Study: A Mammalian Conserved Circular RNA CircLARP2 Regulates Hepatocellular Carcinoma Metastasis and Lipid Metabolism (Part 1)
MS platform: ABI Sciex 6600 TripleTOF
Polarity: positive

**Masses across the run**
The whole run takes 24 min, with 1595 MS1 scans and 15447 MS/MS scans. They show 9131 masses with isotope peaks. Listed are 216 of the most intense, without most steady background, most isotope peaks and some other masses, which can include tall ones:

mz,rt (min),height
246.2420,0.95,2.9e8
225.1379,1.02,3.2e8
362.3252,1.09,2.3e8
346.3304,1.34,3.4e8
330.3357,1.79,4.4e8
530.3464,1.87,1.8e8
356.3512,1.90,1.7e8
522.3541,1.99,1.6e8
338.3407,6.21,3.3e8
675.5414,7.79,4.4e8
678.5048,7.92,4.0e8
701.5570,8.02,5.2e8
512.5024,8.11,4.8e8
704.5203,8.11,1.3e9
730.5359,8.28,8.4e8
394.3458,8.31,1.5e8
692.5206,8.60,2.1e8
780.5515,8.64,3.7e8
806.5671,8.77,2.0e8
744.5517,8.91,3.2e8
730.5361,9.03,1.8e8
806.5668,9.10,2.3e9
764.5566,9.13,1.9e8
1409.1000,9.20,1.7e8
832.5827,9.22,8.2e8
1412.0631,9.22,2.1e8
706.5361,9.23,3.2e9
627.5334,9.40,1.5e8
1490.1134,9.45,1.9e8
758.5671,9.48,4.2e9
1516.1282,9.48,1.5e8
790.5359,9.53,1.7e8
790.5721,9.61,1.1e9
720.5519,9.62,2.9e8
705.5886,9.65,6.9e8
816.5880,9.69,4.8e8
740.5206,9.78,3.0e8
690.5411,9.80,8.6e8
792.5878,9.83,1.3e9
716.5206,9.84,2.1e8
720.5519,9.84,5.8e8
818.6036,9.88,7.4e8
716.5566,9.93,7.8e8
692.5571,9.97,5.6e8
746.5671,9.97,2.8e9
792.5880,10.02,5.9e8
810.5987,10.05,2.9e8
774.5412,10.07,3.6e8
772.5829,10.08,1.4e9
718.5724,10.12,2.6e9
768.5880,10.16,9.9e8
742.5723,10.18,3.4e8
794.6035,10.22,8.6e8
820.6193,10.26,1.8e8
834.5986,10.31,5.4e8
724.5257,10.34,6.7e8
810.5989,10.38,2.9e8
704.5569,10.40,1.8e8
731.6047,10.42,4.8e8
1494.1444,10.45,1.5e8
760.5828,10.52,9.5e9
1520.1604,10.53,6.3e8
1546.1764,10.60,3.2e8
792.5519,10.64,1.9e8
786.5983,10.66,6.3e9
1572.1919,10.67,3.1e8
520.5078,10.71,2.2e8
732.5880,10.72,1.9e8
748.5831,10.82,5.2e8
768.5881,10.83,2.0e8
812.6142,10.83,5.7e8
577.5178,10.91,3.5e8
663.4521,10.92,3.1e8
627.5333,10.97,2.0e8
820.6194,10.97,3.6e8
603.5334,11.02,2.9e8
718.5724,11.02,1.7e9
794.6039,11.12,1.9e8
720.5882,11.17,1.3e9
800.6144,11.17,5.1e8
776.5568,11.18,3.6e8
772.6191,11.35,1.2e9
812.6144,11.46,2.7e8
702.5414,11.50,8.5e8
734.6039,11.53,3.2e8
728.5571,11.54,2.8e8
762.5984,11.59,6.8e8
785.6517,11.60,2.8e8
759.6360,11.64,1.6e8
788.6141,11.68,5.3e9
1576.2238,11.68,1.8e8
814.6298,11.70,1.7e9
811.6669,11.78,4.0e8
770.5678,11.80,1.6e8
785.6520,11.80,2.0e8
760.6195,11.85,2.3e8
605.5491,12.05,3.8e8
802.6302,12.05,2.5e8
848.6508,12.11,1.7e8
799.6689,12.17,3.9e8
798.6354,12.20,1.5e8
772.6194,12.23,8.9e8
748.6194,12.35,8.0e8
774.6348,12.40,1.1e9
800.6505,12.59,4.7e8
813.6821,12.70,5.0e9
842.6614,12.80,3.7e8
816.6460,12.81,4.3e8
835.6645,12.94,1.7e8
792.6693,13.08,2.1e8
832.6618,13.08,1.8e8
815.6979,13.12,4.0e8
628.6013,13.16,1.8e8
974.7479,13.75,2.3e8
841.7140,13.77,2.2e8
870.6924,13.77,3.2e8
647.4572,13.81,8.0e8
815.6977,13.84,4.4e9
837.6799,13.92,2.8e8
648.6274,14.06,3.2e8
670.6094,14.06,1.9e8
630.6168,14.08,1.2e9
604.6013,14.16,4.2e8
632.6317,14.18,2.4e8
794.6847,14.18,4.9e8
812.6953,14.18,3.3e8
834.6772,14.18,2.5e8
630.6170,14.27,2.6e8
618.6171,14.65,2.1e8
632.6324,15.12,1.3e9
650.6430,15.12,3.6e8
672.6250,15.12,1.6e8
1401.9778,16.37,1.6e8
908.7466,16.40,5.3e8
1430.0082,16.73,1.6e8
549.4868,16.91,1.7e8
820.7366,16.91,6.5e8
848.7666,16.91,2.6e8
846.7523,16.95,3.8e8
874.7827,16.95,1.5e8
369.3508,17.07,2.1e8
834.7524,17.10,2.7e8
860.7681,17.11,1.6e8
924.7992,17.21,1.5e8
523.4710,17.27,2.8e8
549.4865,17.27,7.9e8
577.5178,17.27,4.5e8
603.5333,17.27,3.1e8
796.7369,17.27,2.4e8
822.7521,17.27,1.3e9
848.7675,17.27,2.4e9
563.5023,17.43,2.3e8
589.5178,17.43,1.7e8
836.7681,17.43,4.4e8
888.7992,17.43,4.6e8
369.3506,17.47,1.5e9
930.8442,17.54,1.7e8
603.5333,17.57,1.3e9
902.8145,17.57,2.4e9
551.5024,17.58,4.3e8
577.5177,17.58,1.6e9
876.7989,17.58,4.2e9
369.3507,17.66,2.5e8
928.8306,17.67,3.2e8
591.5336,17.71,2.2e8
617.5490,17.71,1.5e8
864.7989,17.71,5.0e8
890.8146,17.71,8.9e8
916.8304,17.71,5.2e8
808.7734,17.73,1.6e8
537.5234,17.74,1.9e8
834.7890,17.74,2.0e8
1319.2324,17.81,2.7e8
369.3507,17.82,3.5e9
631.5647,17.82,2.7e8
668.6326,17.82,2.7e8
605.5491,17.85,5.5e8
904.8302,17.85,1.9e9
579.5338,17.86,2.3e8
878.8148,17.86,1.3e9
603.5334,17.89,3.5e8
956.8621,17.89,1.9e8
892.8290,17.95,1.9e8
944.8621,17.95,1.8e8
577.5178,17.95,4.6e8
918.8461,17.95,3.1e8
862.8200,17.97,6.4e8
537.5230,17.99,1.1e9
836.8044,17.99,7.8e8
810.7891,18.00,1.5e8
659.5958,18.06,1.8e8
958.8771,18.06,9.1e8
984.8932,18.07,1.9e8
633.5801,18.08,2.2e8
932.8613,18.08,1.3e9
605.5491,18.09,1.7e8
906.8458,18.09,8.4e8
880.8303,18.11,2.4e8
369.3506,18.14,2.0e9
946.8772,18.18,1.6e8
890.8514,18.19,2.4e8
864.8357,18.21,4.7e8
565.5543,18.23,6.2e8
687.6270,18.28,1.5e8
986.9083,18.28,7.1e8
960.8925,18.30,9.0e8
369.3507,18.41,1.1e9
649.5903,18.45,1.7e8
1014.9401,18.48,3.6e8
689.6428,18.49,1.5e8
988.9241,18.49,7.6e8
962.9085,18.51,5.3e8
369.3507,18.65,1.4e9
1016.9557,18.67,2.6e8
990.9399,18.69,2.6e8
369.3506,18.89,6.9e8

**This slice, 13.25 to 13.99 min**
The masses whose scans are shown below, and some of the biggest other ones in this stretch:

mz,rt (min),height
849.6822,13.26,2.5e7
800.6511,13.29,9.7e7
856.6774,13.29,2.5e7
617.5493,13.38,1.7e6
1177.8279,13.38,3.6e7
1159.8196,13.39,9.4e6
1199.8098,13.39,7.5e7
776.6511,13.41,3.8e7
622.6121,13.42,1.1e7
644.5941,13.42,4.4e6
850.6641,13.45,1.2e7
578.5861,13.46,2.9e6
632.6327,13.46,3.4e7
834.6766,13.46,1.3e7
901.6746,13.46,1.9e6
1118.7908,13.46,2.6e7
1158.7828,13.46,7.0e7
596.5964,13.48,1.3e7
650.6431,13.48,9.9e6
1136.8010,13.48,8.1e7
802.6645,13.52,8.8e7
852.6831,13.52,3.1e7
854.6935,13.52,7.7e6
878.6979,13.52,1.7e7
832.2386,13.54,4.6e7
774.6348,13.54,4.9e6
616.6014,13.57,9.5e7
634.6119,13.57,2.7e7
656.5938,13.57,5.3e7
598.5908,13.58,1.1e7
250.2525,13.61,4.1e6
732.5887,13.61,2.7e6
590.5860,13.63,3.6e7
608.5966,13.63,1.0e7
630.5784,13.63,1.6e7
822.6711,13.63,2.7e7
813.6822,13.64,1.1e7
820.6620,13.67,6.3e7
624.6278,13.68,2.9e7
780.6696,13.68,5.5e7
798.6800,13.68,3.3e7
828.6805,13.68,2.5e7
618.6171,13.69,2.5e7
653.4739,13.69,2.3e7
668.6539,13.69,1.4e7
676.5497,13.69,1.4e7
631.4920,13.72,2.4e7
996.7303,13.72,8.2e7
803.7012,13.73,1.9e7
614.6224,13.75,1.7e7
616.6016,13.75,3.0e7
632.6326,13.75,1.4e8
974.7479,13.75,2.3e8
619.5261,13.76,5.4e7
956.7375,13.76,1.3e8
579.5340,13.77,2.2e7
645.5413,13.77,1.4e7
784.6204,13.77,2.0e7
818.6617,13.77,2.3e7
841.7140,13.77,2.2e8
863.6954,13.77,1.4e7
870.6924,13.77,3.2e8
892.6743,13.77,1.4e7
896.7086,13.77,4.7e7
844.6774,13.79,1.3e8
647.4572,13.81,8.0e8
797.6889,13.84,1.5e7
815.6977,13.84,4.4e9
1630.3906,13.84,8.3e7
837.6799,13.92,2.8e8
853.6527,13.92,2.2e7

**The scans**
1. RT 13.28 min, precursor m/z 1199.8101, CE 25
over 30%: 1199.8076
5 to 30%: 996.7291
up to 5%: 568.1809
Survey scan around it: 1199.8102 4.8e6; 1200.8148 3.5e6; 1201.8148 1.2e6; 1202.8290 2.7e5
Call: Tentatively CCCCCCCCCCCCCC=CC(O)C(COC1OC(CO)C(OC2OC(CO)C(O)C(OC3OC(CO)C(O)C(O)C3NC(C)=O)C2O)C(O)C1O)NC(=O)CCCCCCCCCCCCCCCCCCCCCCC or a related isomer (C62H116N2O18, [M+Na]+). Estimated probability 0.51.
Assigned peaks: 1199.8076 = C62H116N2NaO18+ precursor; 996.7291 = C60H100O11+•

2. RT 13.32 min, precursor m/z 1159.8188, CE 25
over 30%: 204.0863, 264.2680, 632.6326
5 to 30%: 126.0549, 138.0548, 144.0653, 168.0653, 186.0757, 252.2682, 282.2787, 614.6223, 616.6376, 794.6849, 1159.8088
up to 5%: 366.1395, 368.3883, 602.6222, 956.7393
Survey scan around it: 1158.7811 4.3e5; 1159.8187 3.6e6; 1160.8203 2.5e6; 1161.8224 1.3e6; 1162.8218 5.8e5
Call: Ion formula probably C62H115N2O17+. Estimated probability 0.66.
Assigned peaks: 1159.8088 = C62H115N2O17+ precursor; 956.7393 = C54H102NO12+; 794.6849 = C48H92NO7+; 282.2787 = C18H36NO+; 264.2680 = C18H34N+; 252.2682 = C17H34N+; 204.0863 = C8H14NO5+; 186.0757 = C8H12NO4+; 168.0653 = C8H10NO3+; 144.0653 = C6H10NO3+; 138.0548 = C7H8NO2+; 126.0549 = C6H8NO2+

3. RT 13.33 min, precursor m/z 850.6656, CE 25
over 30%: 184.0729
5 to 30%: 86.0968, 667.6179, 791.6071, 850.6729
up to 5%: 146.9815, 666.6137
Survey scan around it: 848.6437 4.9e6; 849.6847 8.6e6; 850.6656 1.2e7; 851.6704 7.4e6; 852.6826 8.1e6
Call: Lipid PC O-42:5 (C50H92NO7P, [M+H]+); chains and positions are not fixed. Estimated probability 0.95.
Assigned peaks: 850.6729 = C50H93NO7P+ precursor; 667.6179 = C49H79+; 184.0729 = C5H15NO4P+; 86.0968 = C5H12N+

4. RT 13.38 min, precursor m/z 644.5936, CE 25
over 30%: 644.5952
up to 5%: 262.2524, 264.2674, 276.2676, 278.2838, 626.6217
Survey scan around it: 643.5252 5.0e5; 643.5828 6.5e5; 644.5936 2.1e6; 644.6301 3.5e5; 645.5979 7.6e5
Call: Lipid Cer 40:1;O2 (C40H79NO3, [M+Na]+); chains and positions are not fixed. This ion alone may not settle the call. Estimated probability 0.92.
Assigned peaks: 644.5952 = C40H79NNaO3+ precursor; 278.2838 = C19H36N+; 262.2524 = C18H32N+

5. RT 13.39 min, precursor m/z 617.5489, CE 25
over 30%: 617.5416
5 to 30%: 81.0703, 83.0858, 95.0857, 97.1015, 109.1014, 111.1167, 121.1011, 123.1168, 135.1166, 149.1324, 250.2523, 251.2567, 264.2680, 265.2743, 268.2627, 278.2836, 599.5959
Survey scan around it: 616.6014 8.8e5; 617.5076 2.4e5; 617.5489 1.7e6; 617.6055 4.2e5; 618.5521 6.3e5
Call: Small ions: 149.1324 C11H17+, 135.1166 C10H15+, 123.1168 C9H15+, 121.1011 C9H13+, 111.1167 C8H15+, 109.1014 C8H13+, 97.1015 C7H13+, 95.0857 C7H11+, 83.0858 C6H11+, 81.0703 C6H9+.

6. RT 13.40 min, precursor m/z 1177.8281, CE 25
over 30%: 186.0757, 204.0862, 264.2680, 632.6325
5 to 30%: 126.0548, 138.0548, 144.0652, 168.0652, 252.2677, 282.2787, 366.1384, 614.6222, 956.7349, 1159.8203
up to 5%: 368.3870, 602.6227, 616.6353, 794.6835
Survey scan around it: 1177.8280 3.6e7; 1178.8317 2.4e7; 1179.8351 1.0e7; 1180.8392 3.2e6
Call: Comes out with scan 1, and together they fit one molecule, C62H116N2O18, as [M+Na]+ there and [M+H]+ here. Tentatively CCCCCCCCCCCCCC=CC(O)C(COC1OC(CO)C(OC2OC(CO)C(O)C(OC3OC(CO)C(O)C(O)C3NC(C)=O)C2O)C(O)C1O)NC(=O)CCCCCCCCCCCCCCCCCCCCCCC or a related isomer (C62H116N2O18, [M+H]+). Estimated probability 0.53. Likely class: Sphingolipids.
Assigned peaks: 1159.8203 = C62H115N2O17+; 282.2787 = C18H36NO+; 264.2680 = C18H34N+; 204.0862 = C8H14NO5+; 186.0757 = C8H12NO4+; 168.0652 = C8H10NO3+; 144.0652 = C6H10NO3+; 138.0548 = C7H8NO2+; 126.0548 = C6H8NO2+
Ranked candidates for C62H116N2O18 [M+H]+: CCCCCCCCCCCCCC=CC(O)C(COC1OC(CO)C(OC2OC(CO)C(O)C(OC3OC(CO)C(O)C(O)C3NC(C)=O)C2O)C(O)C1O)NC(=O)CCCCCCCCCCCCCCCCCCCCCCC 0.21; GA2 d18:1/24:0, CCCCCCCCCCCCCC=CC(O)C(COC1OC(CO)C(OC2OC(CO)C(OC3OC(CO)C(O)C(O)C3NC(C)=O)C(O)C2O)C(O)C1O)NC(=O)CCCCCCCCCCCCCCCCCCCCCCC 0.11; none of these 0.68

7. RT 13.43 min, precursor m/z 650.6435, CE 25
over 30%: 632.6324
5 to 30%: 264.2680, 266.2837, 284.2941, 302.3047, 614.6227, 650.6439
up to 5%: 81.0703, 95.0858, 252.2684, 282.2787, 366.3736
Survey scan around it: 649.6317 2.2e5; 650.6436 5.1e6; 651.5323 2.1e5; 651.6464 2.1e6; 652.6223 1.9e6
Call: Likely formula C42H83NO3 ([M+H]+, ion C42H84NO3+). Estimated probability 0.98. Likely class: Sphingolipids.
Assigned peaks: 650.6439 = C42H84NO3+ precursor; 632.6324 = C42H82NO2+; 614.6227 = C42H80NO+; 302.3047 = C18H40NO2+; 284.2941 = C18H38NO+; 282.2787 = C18H36NO+; 266.2837 = C18H36N+; 264.2680 = C18H34N+

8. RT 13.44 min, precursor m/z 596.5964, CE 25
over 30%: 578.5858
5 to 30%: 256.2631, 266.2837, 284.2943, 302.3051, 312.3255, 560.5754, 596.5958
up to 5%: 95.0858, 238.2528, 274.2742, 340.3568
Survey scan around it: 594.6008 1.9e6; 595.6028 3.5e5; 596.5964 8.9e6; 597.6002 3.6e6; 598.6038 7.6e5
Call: Lipid Cer 38:0;O2 (C38H77NO3, [M+H]+), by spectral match.
Assigned peaks: 596.5958 = C38H78NO3+ precursor; 578.5858 = C38H76NO2+; 560.5754 = C38H74NO+; 340.3568 = C22H46NO+; 312.3255 = C20H42NO+; 302.3051 = C18H40NO2+; 284.2943 = C18H38NO+; 274.2742 = C16H36NO2+; 266.2837 = C18H36N+; 256.2631 = C16H34NO+; 238.2528 = C16H32N+; 95.0858 = C7H11+

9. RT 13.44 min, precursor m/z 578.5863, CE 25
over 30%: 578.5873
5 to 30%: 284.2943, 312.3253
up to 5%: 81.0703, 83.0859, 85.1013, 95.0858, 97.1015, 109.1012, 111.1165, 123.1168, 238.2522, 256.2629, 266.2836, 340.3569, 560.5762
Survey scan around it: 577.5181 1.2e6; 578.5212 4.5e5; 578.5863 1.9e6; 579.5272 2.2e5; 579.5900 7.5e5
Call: Comes out with scan 8, and together they fit one molecule, C38H77NO3, as [M+H]+ there and [M+H-H2O]+ here. The ion is then C38H76NO2+.
Assigned peaks: 578.5873 = C38H76NO2+ precursor; 560.5762 = C38H74NO+; 340.3569 = C22H46NO+; 312.3253 = C20H42NO+; 284.2943 = C18H38NO+; 266.2836 = C18H36N+; 256.2629 = C16H34NO+; 238.2522 = C16H32N+; 123.1168 = C9H15+; 111.1165 = C8H15+; 109.1012 = C8H13+; 97.1015 = C7H13+; 95.0858 = C7H11+; 85.1013 = C6H13+; 83.0859 = C6H11+; 81.0703 = C6H9+

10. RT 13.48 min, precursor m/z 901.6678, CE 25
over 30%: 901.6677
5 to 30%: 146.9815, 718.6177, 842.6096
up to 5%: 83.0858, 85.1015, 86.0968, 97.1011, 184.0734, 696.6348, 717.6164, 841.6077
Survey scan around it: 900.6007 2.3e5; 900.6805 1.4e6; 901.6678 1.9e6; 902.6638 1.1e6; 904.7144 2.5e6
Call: Small ions: 86.0968 C5H12N+, 85.1015 C6H13+.

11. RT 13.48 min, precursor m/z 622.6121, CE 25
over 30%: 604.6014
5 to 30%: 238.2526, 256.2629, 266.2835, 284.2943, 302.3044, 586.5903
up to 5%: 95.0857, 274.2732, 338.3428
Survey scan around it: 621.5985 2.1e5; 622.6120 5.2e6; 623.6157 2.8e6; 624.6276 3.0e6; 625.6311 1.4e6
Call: Appears at about the same time as scan 4, and together they fit one molecule, C40H79NO3, as [M+Na]+ there and [M+H]+ here. That would make the ion C40H80NO3+.
Assigned peaks: 604.6014 = C40H78NO2+; 284.2943 = C18H38NO+; 266.2835 = C18H36N+; 256.2629 = C16H34NO+; 238.2526 = C16H32N+

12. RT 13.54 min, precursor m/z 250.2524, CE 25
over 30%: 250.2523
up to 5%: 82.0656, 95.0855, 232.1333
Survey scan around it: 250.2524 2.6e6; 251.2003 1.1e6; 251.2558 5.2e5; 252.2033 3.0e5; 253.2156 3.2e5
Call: Ion formula C17H32N+; adduct and structure open. May be an in-source fragment. Estimated probability 0.97.
Assigned peaks: 250.2523 = C17H32N+ precursor; 95.0855 = C7H11+; 82.0656 = C5H8N+

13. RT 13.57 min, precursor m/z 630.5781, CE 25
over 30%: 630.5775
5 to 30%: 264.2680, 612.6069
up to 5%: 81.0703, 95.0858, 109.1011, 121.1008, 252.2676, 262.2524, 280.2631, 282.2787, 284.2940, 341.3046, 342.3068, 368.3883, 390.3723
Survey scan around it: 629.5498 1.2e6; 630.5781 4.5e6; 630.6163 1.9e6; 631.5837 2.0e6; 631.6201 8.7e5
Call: Lipid Cer 39:1;O2 (C39H77NO3, [M+Na]+); chains and positions are not fixed. This ion alone may not settle the call. Estimated probability 0.92.
Assigned peaks: 630.5775 = C39H77NNaO3+ precursor; 390.3723 = C26H48NO+; 368.3883 = C24H50NO+; 341.3046 = C21H41O3+; 284.2940 = C18H38NO+; 282.2787 = C18H36NO+; 280.2631 = C18H34NO+; 264.2680 = C18H34N+; 262.2524 = C18H32N+; 121.1008 = C9H13+; 109.1011 = C8H13+; 95.0858 = C7H11+; 81.0703 = C6H9+

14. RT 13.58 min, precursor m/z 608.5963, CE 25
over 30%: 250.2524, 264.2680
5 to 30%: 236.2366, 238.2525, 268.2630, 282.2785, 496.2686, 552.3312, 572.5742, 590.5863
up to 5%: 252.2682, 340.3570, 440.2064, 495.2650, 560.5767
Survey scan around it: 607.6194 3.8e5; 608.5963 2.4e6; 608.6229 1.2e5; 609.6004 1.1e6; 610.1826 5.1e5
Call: Elutes with scan 13, and together they fit one molecule, C39H77NO3, as [M+Na]+ there and [M+H]+ here. [M+H]+ of Cer 39:1;O2, C39H77NO3 (rule-based lipid annotation).
Assigned peaks: 590.5863 = C39H76NO2+; 282.2785 = C18H36NO+; 268.2630 = C17H34NO+; 264.2680 = C18H34N+; 250.2524 = C17H32N+; 238.2525 = C16H32N+; 236.2366 = C16H30N+

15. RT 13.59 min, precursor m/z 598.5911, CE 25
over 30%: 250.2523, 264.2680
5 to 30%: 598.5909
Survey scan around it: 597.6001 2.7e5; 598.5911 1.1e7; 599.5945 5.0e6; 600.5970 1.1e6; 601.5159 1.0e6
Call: Ion formula C41H76NO+; adduct and structure open. Estimated probability 0.94.
Assigned peaks: 598.5909 = C41H76NO+ precursor; 264.2680 = C18H34N+; 250.2523 = C17H32N+

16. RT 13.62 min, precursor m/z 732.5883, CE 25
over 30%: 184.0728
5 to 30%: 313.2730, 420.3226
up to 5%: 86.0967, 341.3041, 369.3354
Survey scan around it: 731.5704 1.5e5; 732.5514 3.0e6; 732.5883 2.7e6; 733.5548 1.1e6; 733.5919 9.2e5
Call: Lipid PC O-33:1 (C41H82NO7P, [M+H]+); chains and positions are not fixed. Estimated probability 0.94.
Assigned peaks: 341.3041 = C21H41O3+; 313.2730 = C19H37O3+; 184.0728 = C5H15NO4P+

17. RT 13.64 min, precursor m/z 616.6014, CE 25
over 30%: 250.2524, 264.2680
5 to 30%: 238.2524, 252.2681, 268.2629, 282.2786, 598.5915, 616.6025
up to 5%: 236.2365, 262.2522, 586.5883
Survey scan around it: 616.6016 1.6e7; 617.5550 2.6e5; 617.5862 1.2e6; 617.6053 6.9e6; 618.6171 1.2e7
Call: Ion formula C41H78NO2+; adduct and structure open. Estimated probability 0.99.
Assigned peaks: 616.6025 = C41H78NO2+ precursor; 598.5915 = C41H76NO+; 282.2786 = C18H36NO+; 268.2629 = C17H34NO+; 264.2680 = C18H34N+; 252.2681 = C17H34N+; 250.2524 = C17H32N+; 238.2524 = C16H32N+

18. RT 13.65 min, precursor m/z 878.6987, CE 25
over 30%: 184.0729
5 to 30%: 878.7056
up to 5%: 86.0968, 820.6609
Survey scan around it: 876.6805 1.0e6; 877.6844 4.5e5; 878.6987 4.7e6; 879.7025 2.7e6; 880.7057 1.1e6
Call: ether phosphatidylcholine; PC O-44:5; C52H96NO7P; [M+H]+.
Assigned peaks: 878.7056 = C52H97NO7P+ precursor; 184.0729 = C5H15NO4P+; 86.0968 = C5H12N+

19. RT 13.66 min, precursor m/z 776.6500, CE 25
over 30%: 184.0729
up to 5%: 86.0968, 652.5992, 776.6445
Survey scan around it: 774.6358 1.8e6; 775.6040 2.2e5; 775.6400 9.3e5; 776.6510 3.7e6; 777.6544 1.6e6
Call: Lipid: PC O-36:0 (C44H90NO7P, [M+H]+). Only the total of carbons and double bonds is known.
Assigned peaks: 776.6445 = C44H91NO7P+ precursor; 184.0729 = C5H15NO4P+

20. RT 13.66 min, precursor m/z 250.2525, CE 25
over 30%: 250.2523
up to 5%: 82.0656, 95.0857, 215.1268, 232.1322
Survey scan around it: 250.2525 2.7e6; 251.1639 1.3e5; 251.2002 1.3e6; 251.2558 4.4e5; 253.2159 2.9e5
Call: Comes out with scan 15, which has this ion among its fragments, so it may be a piece formed before the scan. Without that clue: Ion formula C17H32N+; adduct and structure open. May be an in-source fragment. Estimated probability 0.97.
Assigned peaks: 250.2523 = C17H32N+ precursor; 95.0857 = C7H11+; 82.0656 = C5H8N+

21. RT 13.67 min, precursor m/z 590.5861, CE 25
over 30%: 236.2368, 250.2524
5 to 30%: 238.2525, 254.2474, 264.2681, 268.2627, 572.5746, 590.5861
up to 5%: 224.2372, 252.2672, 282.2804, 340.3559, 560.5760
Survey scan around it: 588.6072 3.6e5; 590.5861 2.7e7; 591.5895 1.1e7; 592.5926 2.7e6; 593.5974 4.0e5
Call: Ion formula C39H76NO2+; adduct and structure open. Estimated probability 0.99.
Assigned peaks: 590.5861 = C39H76NO2+ precursor; 268.2627 = C17H34NO+; 264.2681 = C18H34N+; 254.2474 = C16H32NO+; 250.2524 = C17H32N+; 238.2525 = C16H32N+; 236.2368 = C16H30N+; 224.2372 = C15H30N+

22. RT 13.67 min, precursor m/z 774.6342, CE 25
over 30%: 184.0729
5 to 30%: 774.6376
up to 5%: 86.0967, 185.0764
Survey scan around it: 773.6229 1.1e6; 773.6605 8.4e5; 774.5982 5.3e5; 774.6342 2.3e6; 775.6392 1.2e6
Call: Lipid: PC O-36:1 (C44H88NO7P, [M+H]+).
Assigned peaks: 774.6376 = C44H89NO7P+ precursor; 184.0729 = C5H15NO4P+

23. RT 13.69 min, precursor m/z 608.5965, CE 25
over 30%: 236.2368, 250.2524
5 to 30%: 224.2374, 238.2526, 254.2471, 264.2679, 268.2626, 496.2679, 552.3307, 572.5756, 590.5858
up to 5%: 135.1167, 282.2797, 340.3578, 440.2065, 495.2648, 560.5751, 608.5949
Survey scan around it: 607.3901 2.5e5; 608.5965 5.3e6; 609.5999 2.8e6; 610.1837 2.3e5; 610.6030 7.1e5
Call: Elutes with scan 13, and the two masses fit one molecule, C39H77NO3, as [M+Na]+ there and [M+H]+ here. The ion is then C39H78NO3+.
Assigned peaks: 608.5949 = C39H78NO3+ precursor; 590.5858 = C39H76NO2+; 572.5756 = C39H74NO+; 264.2679 = C18H34N+; 254.2471 = C16H32NO+; 250.2524 = C17H32N+; 238.2526 = C16H32N+; 236.2368 = C16H30N+; 224.2374 = C15H30N+

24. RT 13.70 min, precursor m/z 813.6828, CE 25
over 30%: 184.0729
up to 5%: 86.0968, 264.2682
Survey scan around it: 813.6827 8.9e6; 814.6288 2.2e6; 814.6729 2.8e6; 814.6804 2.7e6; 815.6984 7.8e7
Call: sphingomyelin; SM 42:2;O2; C47H93N2O6P; [M+H]+.
Assigned peaks: 184.0729 = C5H15NO4P+

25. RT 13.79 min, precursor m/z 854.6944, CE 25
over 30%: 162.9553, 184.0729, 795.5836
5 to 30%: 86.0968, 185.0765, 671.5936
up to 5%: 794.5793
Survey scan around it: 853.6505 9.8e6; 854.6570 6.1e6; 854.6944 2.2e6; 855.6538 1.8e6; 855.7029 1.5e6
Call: Likely formula C50H96NO7P ([M+H]+, ion C50H97NO7P+). A better scan would help confirm this. Estimated probability 0.70. The spectrum may be mixed.
Assigned peaks: 184.0729 = C5H15NO4P+; 86.0968 = C5H12N+

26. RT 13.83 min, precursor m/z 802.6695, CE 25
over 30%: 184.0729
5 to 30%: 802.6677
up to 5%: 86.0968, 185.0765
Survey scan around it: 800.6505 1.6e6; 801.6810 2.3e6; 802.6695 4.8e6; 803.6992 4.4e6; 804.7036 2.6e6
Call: Likely the lipid PC O-38:1 (C46H92NO7P, [M+H]+). Estimated probability 0.89.
Assigned peaks: 802.6677 = C46H93NO7P+ precursor; 184.0729 = C5H15NO4P+

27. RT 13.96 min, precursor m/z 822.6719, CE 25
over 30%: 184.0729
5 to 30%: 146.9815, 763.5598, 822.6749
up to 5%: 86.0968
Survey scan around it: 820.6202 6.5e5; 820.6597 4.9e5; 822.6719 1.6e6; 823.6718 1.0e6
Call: Ion formula probably C47H94NNaO6P+. This ion alone may not settle the call. Estimated probability 0.50.
Assigned peaks: 822.6749 = C47H94NNaO6P+ precursor; 146.9815 = C2H5NaO4P+; 86.0968 = C5H12N+

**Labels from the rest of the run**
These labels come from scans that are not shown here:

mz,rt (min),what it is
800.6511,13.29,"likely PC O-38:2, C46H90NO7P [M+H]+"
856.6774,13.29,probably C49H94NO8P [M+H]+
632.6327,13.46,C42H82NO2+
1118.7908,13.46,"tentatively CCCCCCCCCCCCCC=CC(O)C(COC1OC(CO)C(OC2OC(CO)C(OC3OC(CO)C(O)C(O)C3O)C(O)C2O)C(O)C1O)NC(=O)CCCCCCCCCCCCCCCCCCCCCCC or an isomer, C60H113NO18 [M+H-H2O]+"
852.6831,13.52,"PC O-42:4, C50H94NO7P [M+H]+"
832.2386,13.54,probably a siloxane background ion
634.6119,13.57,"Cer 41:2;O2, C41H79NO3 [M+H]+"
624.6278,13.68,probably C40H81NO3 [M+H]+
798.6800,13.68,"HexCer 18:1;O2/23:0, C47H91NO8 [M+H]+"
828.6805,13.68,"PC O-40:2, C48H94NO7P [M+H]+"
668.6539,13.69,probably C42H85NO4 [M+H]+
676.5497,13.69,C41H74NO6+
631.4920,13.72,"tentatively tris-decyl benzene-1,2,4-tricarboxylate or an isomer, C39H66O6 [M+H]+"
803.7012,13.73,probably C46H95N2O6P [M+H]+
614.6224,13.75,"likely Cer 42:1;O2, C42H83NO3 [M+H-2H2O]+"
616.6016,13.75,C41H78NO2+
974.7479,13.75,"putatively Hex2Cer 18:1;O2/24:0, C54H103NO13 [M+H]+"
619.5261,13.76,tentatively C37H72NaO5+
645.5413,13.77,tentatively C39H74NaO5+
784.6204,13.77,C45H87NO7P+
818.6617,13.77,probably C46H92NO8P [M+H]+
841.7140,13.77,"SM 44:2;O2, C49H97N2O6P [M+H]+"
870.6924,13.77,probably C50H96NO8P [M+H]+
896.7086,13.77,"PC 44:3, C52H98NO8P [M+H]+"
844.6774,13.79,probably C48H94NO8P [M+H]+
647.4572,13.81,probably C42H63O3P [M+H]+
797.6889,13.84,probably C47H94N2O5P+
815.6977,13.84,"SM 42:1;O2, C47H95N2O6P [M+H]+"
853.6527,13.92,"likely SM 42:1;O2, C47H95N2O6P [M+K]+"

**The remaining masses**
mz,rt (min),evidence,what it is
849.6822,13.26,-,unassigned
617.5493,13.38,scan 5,unassigned
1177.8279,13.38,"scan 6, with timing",probably [M+H]+ of the molecule that gives 1199.8098 (C62H116N2O18)
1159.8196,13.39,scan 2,tentatively C62H115N2O17+
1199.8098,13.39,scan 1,"tentatively CCCCCCCCCCCCCC=CC(O)C(COC1OC(CO)C(OC2OC(CO)C(O)C(OC3OC(CO)C(O)C(O)C3NC(C)=O)C2O)C(O)C1O)NC(=O)CCCCCCCCCCCCCCCCCCCCCCC or an isomer, C62H116N2O18 [M+Na]+"
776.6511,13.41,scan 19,"PC O-36:0, C44H90NO7P [M+H]+"
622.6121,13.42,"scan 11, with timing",probably [M+H]+ of the molecule that gives 644.5941 (likely Cer 40:1;O2)
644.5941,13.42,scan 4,"likely Cer 40:1;O2, C40H79NO3 [M+Na]+"
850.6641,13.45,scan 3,"PC O-42:5, C50H92NO7P [M+H]+"
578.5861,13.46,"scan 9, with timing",probably [M+H-H2O]+ of the molecule that gives 596.5964 (putatively Cer 38:0;O2)
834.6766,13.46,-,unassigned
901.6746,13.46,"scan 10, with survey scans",probably an isotope peak of 900.6804
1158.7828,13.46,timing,probably [M+Na]+ of the molecule that gives 1118.7908 (C60H113NO18)
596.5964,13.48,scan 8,"putatively Cer 38:0;O2, C38H77NO3 [M+H]+"
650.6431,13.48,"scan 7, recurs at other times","probably C42H83NO3 [M+H]+ (perhaps background, or a peak's tail)"
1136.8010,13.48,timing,probably [M+H]+ of the molecule that gives 1118.7908 (C60H113NO18)
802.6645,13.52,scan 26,"likely PC O-38:1, C46H92NO7P [M+H]+"
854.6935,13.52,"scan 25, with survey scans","probably an isotope peak of 852.6831, and not the ion that its scan alone suggests"
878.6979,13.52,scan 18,"PC O-44:5, C52H96NO7P [M+H]+"
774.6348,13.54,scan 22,"PC O-36:1, C44H88NO7P [M+H]+"
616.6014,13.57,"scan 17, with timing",probably [M+H-H2O]+ of the molecule that gives 634.6119 (Cer 41:2;O2)
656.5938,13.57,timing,probably [M+Na]+ of the molecule that gives 634.6119 (Cer 41:2;O2)
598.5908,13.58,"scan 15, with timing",probably [M+H-2H2O]+ of the molecule that gives 634.6119 (Cer 41:2;O2)
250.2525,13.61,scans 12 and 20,C17H32N+
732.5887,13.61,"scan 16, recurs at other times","PC O-33:1, C41H82NO7P [M+H]+ (perhaps background, or a peak's tail)"
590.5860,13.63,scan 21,C39H76NO2+
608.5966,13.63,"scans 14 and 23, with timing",probably [M+H]+ of the molecule that gives 630.5784 (likely Cer 39:1;O2)
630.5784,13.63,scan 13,"likely Cer 39:1;O2, C39H77NO3 [M+Na]+"
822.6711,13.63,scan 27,tentatively C47H94NNaO6P+
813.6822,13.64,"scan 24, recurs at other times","SM 42:2;O2, C47H93N2O6P [M+H]+ (perhaps background, or a peak's tail)"
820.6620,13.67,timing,probably [M+Na]+ of the molecule that gives 798.6800 (HexCer 18:1;O2/23:0)
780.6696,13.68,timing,probably [M+H-H2O]+ of the molecule that gives 798.6800 (HexCer 18:1;O2/23:0)
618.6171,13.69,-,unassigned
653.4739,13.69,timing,"probably [M+Na]+ of the molecule that gives 631.4920 (tentatively tris-decyl benzene-1,2,4-tricarboxylate or an isomer)"
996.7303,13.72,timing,probably [M+Na]+ of the molecule that gives 974.7479 (putatively Hex2Cer 18:1;O2/24:0)
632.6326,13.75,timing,probably [M+H-H2O]+ of the molecule that gives 614.6224 (likely Cer 42:1;O2)
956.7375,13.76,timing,probably [M+H-H2O]+ of the molecule that gives 974.7479 (putatively Hex2Cer 18:1;O2/24:0)
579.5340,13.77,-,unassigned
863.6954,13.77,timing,probably [M+Na]+ of the molecule that gives 841.7140 (SM 44:2;O2)
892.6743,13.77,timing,probably [M+Na]+ of the molecule that gives 870.6924 (C50H96NO8P)
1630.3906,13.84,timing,probably [2M+H]+ of the molecule that gives 815.6977 (SM 42:1;O2)
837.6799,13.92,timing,probably [M+Na]+ of the molecule that gives 853.6527 (likely SM 42:1;O2)

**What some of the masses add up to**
- At 13.39 min, 2 masses probably come from one molecule, tentatively CCCCCCCCCCCCCC=CC(O)C(COC1OC(CO)C(OC2OC(CO)C(O)C(OC3OC(CO)C(O)C(O)C3NC(C)=O)C2O)C(O)C1O)NC(=O)CCCCCCCCCCCCCCCCCCCCCCC or an isomer (C62H116N2O18): 1199.8098 [M+Na]+ and 1177.8279 [M+H]+.
- At 13.42 min, 2 masses probably come from one molecule, likely Cer 40:1;O2 (C40H79NO3): 644.5941 [M+Na]+ and 622.6121 [M+H]+.
- At 13.46 min, 3 masses probably come from one molecule, tentatively CCCCCCCCCCCCCC=CC(O)C(COC1OC(CO)C(OC2OC(CO)C(OC3OC(CO)C(O)C(O)C3O)C(O)C2O)C(O)C1O)NC(=O)CCCCCCCCCCCCCCCCCCCCCCC or an isomer (C60H113NO18): 1118.7908 [M+H-H2O]+, 1136.8010 [M+H]+ and 1158.7828 [M+Na]+.
- At 13.48 min, 2 masses probably come from one molecule, putatively Cer 38:0;O2 (C38H77NO3): 596.5964 [M+H]+ and 578.5861 [M+H-H2O]+.
- At 13.57 min, 4 masses probably come from one molecule, Cer 41:2;O2 (C41H79NO3): 634.6119 [M+H]+, 656.5938 [M+Na]+, 616.6014 [M+H-H2O]+ and 598.5908 [M+H-2H2O]+.
- At 13.63 min, 2 masses probably come from one molecule, likely Cer 39:1;O2 (C39H77NO3): 630.5784 [M+Na]+ and 608.5966 [M+H]+.
- At 13.68 min, 3 masses probably come from one molecule, HexCer 18:1;O2/23:0 (C47H91NO8): 798.6800 [M+H]+, 820.6620 [M+Na]+ and 780.6696 [M+H-H2O]+.
- At 13.72 min, 2 masses probably come from one molecule, tentatively tris-decyl benzene-1,2,4-tricarboxylate or an isomer (C39H66O6): 631.4920 [M+H]+ and 653.4739 [M+Na]+.
- At 13.75 min, 3 masses probably come from one molecule, putatively Hex2Cer 18:1;O2/24:0 (C54H103NO13): 974.7479 [M+H]+, 996.7303 [M+Na]+ and 956.7375 [M+H-H2O]+.
- At 13.75 min, 2 masses probably come from one molecule, likely Cer 42:1;O2 (C42H83NO3): 614.6224 [M+H-2H2O]+ and 632.6326 [M+H-H2O]+.
- At 13.77 min, 2 masses probably come from one molecule, SM 44:2;O2 (C49H97N2O6P): 841.7140 [M+H]+ and 863.6954 [M+Na]+.
- At 13.77 min, 2 masses probably come from one molecule, C50H96NO8P: 870.6924 [M+H]+ and 892.6743 [M+Na]+.
- At 13.84 min, 2 masses probably come from one molecule, SM 42:1;O2 (C47H95N2O6P): 815.6977 [M+H]+ and 1630.3906 [2M+H]+.
- At 13.92 min, 2 masses probably come from one molecule, likely SM 42:1;O2 (C47H95N2O6P): 853.6527 [M+K]+ and 837.6799 [M+Na]+.